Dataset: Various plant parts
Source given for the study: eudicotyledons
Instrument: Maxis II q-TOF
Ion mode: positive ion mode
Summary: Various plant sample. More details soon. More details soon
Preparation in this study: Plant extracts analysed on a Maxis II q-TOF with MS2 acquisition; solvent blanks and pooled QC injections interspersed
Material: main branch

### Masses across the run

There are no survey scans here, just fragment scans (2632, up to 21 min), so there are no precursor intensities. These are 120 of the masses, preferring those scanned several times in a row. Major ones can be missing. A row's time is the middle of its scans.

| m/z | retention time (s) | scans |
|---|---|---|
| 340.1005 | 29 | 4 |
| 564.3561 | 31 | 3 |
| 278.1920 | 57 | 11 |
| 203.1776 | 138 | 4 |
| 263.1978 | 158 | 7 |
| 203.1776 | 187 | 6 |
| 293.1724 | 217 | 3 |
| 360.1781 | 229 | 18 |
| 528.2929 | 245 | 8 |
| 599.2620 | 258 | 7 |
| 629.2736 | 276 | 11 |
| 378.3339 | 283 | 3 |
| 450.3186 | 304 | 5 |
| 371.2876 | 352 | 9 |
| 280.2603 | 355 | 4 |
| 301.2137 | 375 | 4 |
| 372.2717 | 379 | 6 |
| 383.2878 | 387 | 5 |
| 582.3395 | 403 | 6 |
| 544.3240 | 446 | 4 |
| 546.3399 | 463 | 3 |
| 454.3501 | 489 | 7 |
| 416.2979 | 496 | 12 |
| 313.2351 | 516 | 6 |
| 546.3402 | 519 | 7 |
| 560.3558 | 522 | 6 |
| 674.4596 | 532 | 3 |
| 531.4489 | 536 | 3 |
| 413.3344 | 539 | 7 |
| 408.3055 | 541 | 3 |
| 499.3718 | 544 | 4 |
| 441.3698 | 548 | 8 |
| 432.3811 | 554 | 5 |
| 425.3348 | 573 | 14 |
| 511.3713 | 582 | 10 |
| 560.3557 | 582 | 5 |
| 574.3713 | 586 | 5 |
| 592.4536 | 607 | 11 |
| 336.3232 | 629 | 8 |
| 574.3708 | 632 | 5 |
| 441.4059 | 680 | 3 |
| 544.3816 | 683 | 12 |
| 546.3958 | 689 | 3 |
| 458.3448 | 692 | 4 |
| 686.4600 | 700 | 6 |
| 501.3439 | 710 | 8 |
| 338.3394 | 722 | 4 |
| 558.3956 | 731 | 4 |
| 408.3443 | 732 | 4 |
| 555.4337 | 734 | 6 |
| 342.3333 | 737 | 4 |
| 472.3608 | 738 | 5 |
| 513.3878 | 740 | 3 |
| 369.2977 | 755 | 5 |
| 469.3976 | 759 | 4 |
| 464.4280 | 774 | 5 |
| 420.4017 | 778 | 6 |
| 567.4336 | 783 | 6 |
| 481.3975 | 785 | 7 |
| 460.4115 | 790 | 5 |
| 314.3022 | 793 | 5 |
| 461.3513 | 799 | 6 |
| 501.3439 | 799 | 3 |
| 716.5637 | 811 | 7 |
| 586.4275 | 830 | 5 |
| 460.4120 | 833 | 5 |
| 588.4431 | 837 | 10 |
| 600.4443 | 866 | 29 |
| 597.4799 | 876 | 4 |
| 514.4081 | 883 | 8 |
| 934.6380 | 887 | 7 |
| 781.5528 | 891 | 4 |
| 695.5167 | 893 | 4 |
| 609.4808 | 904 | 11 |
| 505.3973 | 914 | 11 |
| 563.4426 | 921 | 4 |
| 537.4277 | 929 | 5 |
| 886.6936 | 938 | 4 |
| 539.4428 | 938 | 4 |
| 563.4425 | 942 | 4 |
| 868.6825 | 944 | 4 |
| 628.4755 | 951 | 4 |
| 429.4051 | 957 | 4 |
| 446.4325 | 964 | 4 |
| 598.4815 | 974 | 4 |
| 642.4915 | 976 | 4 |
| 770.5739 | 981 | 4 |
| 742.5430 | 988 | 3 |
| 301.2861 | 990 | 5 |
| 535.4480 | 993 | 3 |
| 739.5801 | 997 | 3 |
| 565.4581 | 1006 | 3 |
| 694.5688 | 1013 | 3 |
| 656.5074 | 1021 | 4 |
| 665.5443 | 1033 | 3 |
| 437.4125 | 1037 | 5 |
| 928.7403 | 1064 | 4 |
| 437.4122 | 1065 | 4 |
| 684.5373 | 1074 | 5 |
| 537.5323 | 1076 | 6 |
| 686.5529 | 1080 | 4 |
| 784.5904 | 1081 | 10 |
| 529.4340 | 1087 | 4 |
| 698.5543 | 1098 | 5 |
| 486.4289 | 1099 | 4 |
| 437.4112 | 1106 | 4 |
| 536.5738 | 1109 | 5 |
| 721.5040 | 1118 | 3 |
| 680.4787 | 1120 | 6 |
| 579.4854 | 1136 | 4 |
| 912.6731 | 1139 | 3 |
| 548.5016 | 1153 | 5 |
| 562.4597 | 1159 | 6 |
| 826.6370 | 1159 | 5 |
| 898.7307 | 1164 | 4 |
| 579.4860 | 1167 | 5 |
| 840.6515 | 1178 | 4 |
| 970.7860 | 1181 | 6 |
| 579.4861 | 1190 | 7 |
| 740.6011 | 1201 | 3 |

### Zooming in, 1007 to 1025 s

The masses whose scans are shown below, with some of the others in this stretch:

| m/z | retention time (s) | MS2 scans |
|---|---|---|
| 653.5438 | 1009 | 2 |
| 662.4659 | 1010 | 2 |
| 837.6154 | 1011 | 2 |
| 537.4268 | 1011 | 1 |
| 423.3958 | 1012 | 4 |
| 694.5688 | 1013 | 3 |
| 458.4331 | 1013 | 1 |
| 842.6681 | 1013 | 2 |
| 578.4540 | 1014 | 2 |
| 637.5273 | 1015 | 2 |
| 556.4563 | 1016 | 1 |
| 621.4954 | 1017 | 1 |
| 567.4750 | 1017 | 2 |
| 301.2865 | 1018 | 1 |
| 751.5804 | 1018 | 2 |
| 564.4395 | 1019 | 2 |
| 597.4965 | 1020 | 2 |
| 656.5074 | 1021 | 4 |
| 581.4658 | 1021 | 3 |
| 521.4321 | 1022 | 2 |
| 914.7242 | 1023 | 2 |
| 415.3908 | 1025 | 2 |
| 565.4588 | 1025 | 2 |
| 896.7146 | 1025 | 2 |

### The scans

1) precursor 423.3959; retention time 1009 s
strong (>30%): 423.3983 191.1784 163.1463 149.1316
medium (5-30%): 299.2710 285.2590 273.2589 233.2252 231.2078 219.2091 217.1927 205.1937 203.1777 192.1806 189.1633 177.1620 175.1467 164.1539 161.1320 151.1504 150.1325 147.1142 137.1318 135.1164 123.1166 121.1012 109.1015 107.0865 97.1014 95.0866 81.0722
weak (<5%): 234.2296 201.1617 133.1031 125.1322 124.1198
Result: Ion formula probably C31H51+.
Annotated peaks:
- m/z 423.3983 precursor
- m/z 299.2710 C22H35+ (loss of C9H16)
- m/z 285.2590 C21H33+ (loss of C10H18)
- m/z 273.2589 C20H33+ (loss of C11H18)
- m/z 233.2252 C17H29+ (loss of C14H22)
- m/z 231.2078 C17H27+ (loss of C14H24)
- m/z 219.2091 C16H27+
- m/z 217.1927 C16H25+
- m/z 205.1937 C15H25+
- m/z 203.1777 C15H23+
- m/z 201.1617 C15H21+
- m/z 191.1784 C14H23+
- m/z 189.1633 C14H21+
- m/z 177.1620 C13H21+
- m/z 175.1467 C13H19+
- m/z 163.1463 C12H19+
- m/z 161.1320 C12H17+
- m/z 149.1316 C11H17+
- m/z 137.1318 C10H17+
- m/z 135.1164 C10H15+
- m/z 125.1322 C9H17+
- m/z 123.1166 C9H15+
- m/z 121.1012 C9H13+
- m/z 109.1015 C8H13+
- m/z 107.0865 C8H11+
- m/z 97.1014 C7H13+
- m/z 95.0866 C7H11+

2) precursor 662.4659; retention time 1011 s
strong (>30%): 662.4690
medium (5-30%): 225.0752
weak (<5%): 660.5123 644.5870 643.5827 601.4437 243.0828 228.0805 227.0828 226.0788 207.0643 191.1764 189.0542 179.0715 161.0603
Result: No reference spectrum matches. Formula candidates: C38H64NO8+ 0.17.

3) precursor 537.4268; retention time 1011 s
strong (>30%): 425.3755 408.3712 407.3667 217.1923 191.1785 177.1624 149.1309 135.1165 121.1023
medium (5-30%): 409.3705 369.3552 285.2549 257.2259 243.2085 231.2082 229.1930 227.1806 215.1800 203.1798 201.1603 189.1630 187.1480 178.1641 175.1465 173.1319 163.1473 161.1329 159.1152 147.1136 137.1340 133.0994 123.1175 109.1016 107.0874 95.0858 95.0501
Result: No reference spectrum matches. Formula candidates: C36H57O3+ 0.53; C31H57N2O5+ 0.45. Under C36H57O3+: fragments: 425.3755 C30H49O+, 407.3667 C30H47+, 369.3552 C27H45+, 285.2549 C21H33+, 257.2259 C19H29+, 243.2085 C18H27+, 231.2082 C17H27+, 229.1930 C17H25+, 227.1806 C17H23+, 217.1923 C16H25+, 215.1800 C16H23+, 203.1798 C15H23+, 191.1785 C14H23+, 189.1630 C14H21+, 187.1480 C14H19+, 177.1624 C13H21+, 175.1465 C13H19+, 173.1319 C13H17+, 163.1473 C12H19+, 161.1329 C12H17+, 159.1152 C12H15+, 149.1309 C11H17+, 137.1340 C10H17+, 135.1165 C10H15+, 133.0994 C10H13+, 123.1175 C9H15+, 121.1023 C9H13+, 109.1016 C8H13+, 95.0858 C7H11+, 95.0501 C6H7O+.

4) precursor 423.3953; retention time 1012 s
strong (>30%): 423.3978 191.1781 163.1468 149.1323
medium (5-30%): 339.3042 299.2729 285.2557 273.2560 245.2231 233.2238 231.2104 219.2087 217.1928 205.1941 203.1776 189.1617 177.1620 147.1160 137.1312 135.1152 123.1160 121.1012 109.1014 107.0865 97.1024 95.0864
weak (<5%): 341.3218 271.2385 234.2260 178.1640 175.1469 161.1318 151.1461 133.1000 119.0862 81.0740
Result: Ion formula probably C31H51+.
Annotated peaks:
- m/z 423.3978 precursor
- m/z 341.3218 C25H41+ (loss of C6H10)
- m/z 339.3042 C25H39+ (loss of C6H12)
- m/z 299.2729 C22H35+ (loss of C9H16)
- m/z 285.2557 C21H33+ (loss of C10H18)
- m/z 273.2560 C20H33+ (loss of C11H18)
- m/z 271.2385 C20H31+ (loss of C11H20)
- m/z 245.2231 C18H29+ (loss of C13H22)
- m/z 233.2238 C17H29+ (loss of C14H22)
- m/z 231.2104 C17H27+ (loss of C14H24)
- m/z 219.2087 C16H27+
- m/z 217.1928 C16H25+
- m/z 205.1941 C15H25+
- m/z 203.1776 C15H23+
- m/z 191.1781 C14H23+
- m/z 189.1617 C14H21+
- m/z 177.1620 C13H21+
- m/z 175.1469 C13H19+
- m/z 163.1468 C12H19+
- m/z 161.1318 C12H17+
- m/z 151.1461 C11H19+
- m/z 149.1323 C11H17+
- m/z 147.1160 C11H15+
- m/z 137.1312 C10H17+
- m/z 135.1152 C10H15+
- m/z 133.1000 C10H13+
- m/z 123.1160 C9H15+
- m/z 121.1012 C9H13+
- m/z 119.0862 C9H11+
- m/z 109.1014 C8H13+
- m/z 107.0865 C8H11+
- m/z 97.1024 C7H13+
- m/z 95.0864 C7H11+

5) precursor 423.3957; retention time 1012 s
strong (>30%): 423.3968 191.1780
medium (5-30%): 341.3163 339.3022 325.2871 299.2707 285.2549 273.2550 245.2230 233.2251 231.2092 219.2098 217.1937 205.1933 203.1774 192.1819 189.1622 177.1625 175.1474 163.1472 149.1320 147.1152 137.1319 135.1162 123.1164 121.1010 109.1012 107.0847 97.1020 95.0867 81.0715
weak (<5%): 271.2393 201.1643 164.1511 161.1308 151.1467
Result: Ion formula probably C31H51+. This scan alone may not settle the call.
Annotated peaks:
- m/z 423.3968 precursor
- m/z 341.3163 C25H41+ (loss of C6H10)
- m/z 339.3022 C25H39+ (loss of C6H12)
- m/z 325.2871 C24H37+ (loss of C7H14)
- m/z 299.2707 C22H35+ (loss of C9H16)
- m/z 285.2549 C21H33+ (loss of C10H18)
- m/z 273.2550 C20H33+ (loss of C11H18)
- m/z 271.2393 C20H31+ (loss of C11H20)
- m/z 245.2230 C18H29+ (loss of C13H22)
- m/z 233.2251 C17H29+ (loss of C14H22)
- m/z 231.2092 C17H27+ (loss of C14H24)
- m/z 219.2098 C16H27+
- m/z 217.1937 C16H25+
- m/z 205.1933 C15H25+
- m/z 203.1774 C15H23+
- m/z 201.1643 C15H21+
- m/z 191.1780 C14H23+
- m/z 189.1622 C14H21+
- m/z 177.1625 C13H21+
- m/z 175.1474 C13H19+
- m/z 163.1472 C12H19+
- m/z 161.1308 C12H17+
- m/z 151.1467 C11H19+
- m/z 149.1320 C11H17+
- m/z 147.1152 C11H15+
- m/z 137.1319 C10H17+
- m/z 135.1162 C10H15+
- m/z 123.1164 C9H15+
- m/z 121.1010 C9H13+
- m/z 109.1012 C8H13+
- m/z 107.0847 C8H11+
- m/z 97.1020 C7H13+
- m/z 95.0867 C7H11+
- m/z 81.0715 C6H9+

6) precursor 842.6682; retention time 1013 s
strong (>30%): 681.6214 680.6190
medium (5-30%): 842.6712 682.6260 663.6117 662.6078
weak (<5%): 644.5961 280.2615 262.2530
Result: Ion formula C48H92NO10+; adduct and structure open. Class: Sphingolipids.
Annotated peaks:
- m/z 842.6712 precursor
- m/z 680.6190 C42H82NO5+ (loss of C6H10O5)
- m/z 662.6078 C42H80NO4+ (loss of C6H12O6)
- m/z 280.2615 C18H34NO+

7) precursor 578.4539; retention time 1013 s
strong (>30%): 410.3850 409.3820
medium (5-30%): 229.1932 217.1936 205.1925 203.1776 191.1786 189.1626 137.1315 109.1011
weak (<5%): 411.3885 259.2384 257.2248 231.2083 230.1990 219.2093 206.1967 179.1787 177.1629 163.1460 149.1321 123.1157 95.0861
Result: Likely formula C38H56O3 ([M+NH4]+, ion C38H60NO3+).
Annotated peaks:
- m/z 409.3820 C30H49+ (loss of C8H11NO3)
- m/z 231.2083 C17H27+
- m/z 229.1932 C17H25+
- m/z 217.1936 C16H25+
- m/z 205.1925 C15H25+
- m/z 203.1776 C15H23+
- m/z 191.1786 C14H23+
- m/z 189.1626 C14H21+
- m/z 177.1629 C13H21+
- m/z 137.1315 C10H17+
- m/z 109.1011 C8H13+
- m/z 95.0861 C7H11+

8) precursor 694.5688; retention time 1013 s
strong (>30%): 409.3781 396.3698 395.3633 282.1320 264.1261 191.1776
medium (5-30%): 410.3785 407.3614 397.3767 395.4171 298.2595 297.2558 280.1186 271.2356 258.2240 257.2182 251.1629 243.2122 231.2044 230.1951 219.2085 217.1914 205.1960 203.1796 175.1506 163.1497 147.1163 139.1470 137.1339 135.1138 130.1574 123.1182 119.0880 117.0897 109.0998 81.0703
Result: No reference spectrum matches. Formula: undetermined. Small ions: 163.1497 C12H19+, 139.1470 C10H19+, 137.1339 C10H17+, 130.1574 C8H20N+, 123.1182 C9H15+, 81.0703 C6H9+.

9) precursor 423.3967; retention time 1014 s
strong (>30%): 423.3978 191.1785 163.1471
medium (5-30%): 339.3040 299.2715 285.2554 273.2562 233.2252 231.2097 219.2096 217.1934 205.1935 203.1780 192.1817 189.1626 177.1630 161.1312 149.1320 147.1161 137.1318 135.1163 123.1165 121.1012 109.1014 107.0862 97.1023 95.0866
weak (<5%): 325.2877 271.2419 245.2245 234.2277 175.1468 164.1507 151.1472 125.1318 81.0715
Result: Ion formula probably C31H51+.
Annotated peaks:
- m/z 423.3978 precursor
- m/z 339.3040 C25H39+ (loss of C6H12)
- m/z 325.2877 C24H37+ (loss of C7H14)
- m/z 299.2715 C22H35+ (loss of C9H16)
- m/z 285.2554 C21H33+ (loss of C10H18)
- m/z 273.2562 C20H33+ (loss of C11H18)
- m/z 271.2419 C20H31+ (loss of C11H20)
- m/z 245.2245 C18H29+ (loss of C13H22)
- m/z 233.2252 C17H29+ (loss of C14H22)
- m/z 231.2097 C17H27+ (loss of C14H24)
- m/z 219.2096 C16H27+
- m/z 217.1934 C16H25+
- m/z 205.1935 C15H25+
- m/z 203.1780 C15H23+
- m/z 191.1785 C14H23+
- m/z 189.1626 C14H21+
- m/z 177.1630 C13H21+
- m/z 175.1468 C13H19+
- m/z 163.1471 C12H19+
- m/z 161.1312 C12H17+
- m/z 151.1472 C11H19+
- m/z 149.1320 C11H17+
- m/z 147.1161 C11H15+
- m/z 137.1318 C10H17+
- m/z 135.1163 C10H15+
- m/z 125.1318 C9H17+
- m/z 123.1165 C9H15+
- m/z 121.1012 C9H13+
- m/z 109.1014 C8H13+
- m/z 107.0862 C8H11+
- m/z 97.1023 C7H13+
- m/z 95.0866 C7H11+
- m/z 81.0715 C6H9+

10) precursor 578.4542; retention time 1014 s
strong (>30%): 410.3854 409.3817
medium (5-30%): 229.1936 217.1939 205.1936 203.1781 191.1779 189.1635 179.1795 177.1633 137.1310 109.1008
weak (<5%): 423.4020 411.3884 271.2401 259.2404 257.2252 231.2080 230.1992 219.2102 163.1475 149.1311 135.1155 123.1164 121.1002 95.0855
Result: Likely formula C38H56O3 ([M+NH4]+, ion C38H60NO3+).
Annotated peaks:
- m/z 409.3817 C30H49+ (loss of C8H11NO3)
- m/z 229.1936 C17H25+
- m/z 217.1939 C16H25+
- m/z 205.1936 C15H25+
- m/z 203.1781 C15H23+
- m/z 191.1779 C14H23+
- m/z 189.1635 C14H21+
- m/z 179.1795 C13H23+
- m/z 177.1633 C13H21+
- m/z 149.1311 C11H17+
- m/z 137.1310 C10H17+
- m/z 123.1164 C9H15+
- m/z 109.1008 C8H13+

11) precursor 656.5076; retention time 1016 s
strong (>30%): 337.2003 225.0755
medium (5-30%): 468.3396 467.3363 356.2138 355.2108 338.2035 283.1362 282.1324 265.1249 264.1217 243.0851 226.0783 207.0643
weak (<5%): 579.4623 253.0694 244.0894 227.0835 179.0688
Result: Likely formula C37H66O8 ([M+NH4]+, ion C37H70NO8+). Class: Carboxylic acids and derivatives.
Annotated peaks:
- m/z 579.4623 C35H63O6+ (loss of C2H7NO2)
- m/z 467.3363 C27H47O6+ (loss of C10H23NO2)
- m/z 355.2108 C19H31O6+
- m/z 337.2003 C19H29O5+
- m/z 283.1362 C11H23O8+
- m/z 282.1324 C14H20NO5+
- m/z 264.1217 C14H18NO4+
- m/z 243.0851 C11H15O6+
- m/z 225.0755 C11H13O5+
- m/z 207.0643 C11H11O4+

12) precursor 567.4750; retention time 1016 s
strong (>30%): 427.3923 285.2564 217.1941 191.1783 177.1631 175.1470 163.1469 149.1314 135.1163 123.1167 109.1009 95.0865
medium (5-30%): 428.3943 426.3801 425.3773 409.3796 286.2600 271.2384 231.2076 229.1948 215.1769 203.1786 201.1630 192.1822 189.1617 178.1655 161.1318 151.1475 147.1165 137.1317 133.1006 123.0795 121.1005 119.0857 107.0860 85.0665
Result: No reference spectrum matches. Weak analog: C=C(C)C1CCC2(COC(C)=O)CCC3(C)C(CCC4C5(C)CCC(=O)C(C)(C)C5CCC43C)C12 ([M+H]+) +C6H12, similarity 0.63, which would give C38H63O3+. Formula candidates: C38H63O3+ 0.38. Small ions: 107.0860 C8H11+, 95.0865 C7H11+, 85.0665 C5H9O+.

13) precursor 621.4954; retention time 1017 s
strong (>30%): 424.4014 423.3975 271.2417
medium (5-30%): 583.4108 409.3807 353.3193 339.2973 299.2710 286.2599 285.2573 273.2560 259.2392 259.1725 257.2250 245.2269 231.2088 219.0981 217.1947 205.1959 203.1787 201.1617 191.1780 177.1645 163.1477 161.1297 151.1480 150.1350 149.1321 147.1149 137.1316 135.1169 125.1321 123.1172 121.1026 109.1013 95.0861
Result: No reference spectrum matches. Formula: undetermined. Small ions: 125.1321 C9H17+, 123.1172 C9H15+, 121.1026 C9H13+, 95.0861 C7H11+.

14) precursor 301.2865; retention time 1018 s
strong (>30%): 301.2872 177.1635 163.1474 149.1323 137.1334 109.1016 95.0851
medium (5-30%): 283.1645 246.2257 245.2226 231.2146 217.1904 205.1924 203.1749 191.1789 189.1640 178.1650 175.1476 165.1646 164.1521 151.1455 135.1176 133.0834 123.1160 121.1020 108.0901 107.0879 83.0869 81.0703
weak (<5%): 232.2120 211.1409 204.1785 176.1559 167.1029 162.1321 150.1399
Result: Ion formula probably C22H37+.
Annotated peaks:
- m/z 301.2872 precursor
- m/z 205.1924 C15H25+ (loss of C7H12)
- m/z 191.1789 C14H23+ (loss of C8H14)
- m/z 189.1640 C14H21+ (loss of C8H16)
- m/z 177.1635 C13H21+ (loss of C9H16)
- m/z 175.1476 C13H19+ (loss of C9H18)
- m/z 165.1646 C12H21+ (loss of C10H16)
- m/z 163.1474 C12H19+ (loss of C10H18)
- m/z 149.1323 C11H17+ (loss of C11H20)
- m/z 137.1334 C10H17+ (loss of C12H20)
- m/z 135.1176 C10H15+ (loss of C12H22)
- m/z 123.1160 C9H15+ (loss of C13H22)
- m/z 121.1020 C9H13+ (loss of C13H24)
- m/z 109.1016 C8H13+ (loss of C14H24)
- m/z 95.0851 C7H11+
- m/z 83.0869 C6H11+
- m/z 81.0703 C6H9+

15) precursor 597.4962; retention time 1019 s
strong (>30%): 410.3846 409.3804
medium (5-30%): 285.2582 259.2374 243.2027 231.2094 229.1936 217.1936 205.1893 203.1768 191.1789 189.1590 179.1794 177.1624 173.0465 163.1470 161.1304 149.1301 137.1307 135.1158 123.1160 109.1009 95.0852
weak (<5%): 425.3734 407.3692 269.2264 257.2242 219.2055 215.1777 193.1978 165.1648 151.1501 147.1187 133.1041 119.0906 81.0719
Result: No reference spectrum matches. Formula candidates: C38H65N2O3+ 0.14.

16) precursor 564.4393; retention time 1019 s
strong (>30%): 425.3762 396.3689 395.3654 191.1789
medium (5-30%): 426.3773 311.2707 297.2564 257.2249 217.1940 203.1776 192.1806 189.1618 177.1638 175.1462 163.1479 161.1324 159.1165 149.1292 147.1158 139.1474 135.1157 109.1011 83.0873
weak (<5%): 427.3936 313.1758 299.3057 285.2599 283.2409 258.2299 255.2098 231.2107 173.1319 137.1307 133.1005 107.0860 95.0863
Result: Likely formula C37H54O3 ([M+NH4]+, ion C37H58NO3+).
Annotated peaks:
- m/z 425.3762 C30H49O+ (loss of C7H9NO2)
- m/z 395.3654 C29H47+ (loss of C8H11NO3)
- m/z 313.1758 C20H25O3+
- m/z 311.2707 C23H35+
- m/z 297.2564 C22H33+
- m/z 283.2409 C21H31+
- m/z 257.2249 C19H29+
- m/z 255.2098 C19H27+
- m/z 231.2107 C17H27+
- m/z 217.1940 C16H25+
- m/z 203.1776 C15H23+
- m/z 191.1789 C14H23+
- m/z 189.1618 C14H21+
- m/z 177.1638 C13H21+
- m/z 175.1462 C13H19+
- m/z 163.1479 C12H19+
- m/z 161.1324 C12H17+
- m/z 159.1165 C12H15+
- m/z 147.1158 C11H15+
- m/z 139.1474 C10H19+
- m/z 137.1307 C10H17+
- m/z 135.1157 C10H15+
- m/z 133.1005 C10H13+
- m/z 109.1011 C8H13+
- m/z 95.0863 C7H11+

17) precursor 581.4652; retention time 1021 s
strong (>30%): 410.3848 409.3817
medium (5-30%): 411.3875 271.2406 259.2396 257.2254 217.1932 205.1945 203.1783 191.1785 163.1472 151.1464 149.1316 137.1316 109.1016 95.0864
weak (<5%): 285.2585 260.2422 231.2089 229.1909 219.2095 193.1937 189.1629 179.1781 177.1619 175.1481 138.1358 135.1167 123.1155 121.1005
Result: Ion formula probably C37H61N2O3+. Another ion of the same compound would help confirm this.
Annotated peaks:
- m/z 257.2254 C19H29+
- m/z 217.1932 C16H25+
- m/z 205.1945 C15H25+
- m/z 203.1783 C15H23+
- m/z 191.1785 C14H23+
- m/z 179.1781 C13H23+
- m/z 163.1472 C12H19+
- m/z 151.1464 C11H19+
- m/z 149.1316 C11H17+
- m/z 137.1316 C10H17+
- m/z 123.1155 C9H15+
- m/z 109.1016 C8H13+
- m/z 95.0864 C7H11+

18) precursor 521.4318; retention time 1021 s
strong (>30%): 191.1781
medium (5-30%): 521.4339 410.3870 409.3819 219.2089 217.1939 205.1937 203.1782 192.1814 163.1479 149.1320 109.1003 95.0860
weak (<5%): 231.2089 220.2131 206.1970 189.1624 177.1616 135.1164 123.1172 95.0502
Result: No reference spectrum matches. Formula candidates: C31H57N2O4+ 0.46; C36H57O2+ 0.36. Small ions: 95.0860 C7H11+.

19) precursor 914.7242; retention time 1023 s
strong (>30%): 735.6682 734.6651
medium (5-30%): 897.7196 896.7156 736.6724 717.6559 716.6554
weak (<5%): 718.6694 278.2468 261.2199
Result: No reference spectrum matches. Formula: undetermined. Losses from the precursor: H2O to 896.7156, C6H12O6 to 734.6651.

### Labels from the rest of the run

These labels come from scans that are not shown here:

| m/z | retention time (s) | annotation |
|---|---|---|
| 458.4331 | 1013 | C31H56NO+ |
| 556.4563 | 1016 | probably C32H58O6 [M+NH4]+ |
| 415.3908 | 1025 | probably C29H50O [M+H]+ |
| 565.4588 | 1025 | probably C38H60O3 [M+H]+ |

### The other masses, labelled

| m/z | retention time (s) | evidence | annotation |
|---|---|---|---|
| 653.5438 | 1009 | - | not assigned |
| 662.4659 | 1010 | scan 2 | not assigned |
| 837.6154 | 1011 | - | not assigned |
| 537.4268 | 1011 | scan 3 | not assigned |
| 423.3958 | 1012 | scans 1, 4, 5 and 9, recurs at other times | tentatively C31H51+ (perhaps background, or a peak's tail) |
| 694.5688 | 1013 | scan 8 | not assigned |
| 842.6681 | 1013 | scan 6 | C48H92NO10+ |
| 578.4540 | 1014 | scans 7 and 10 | probably C38H56O3 [M+NH4]+ |
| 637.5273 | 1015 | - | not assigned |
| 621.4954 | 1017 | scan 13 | not assigned |
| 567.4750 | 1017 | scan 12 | not assigned |
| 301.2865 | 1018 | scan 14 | tentatively C22H37+ |
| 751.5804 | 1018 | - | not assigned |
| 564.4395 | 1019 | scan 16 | probably C37H54O3 [M+NH4]+ |
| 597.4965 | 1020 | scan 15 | not assigned |
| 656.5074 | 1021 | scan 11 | probably C37H66O8 [M+NH4]+ |
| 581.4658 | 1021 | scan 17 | tentatively C37H61N2O3+ |
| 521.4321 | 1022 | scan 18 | not assigned |
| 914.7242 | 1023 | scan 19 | not assigned |
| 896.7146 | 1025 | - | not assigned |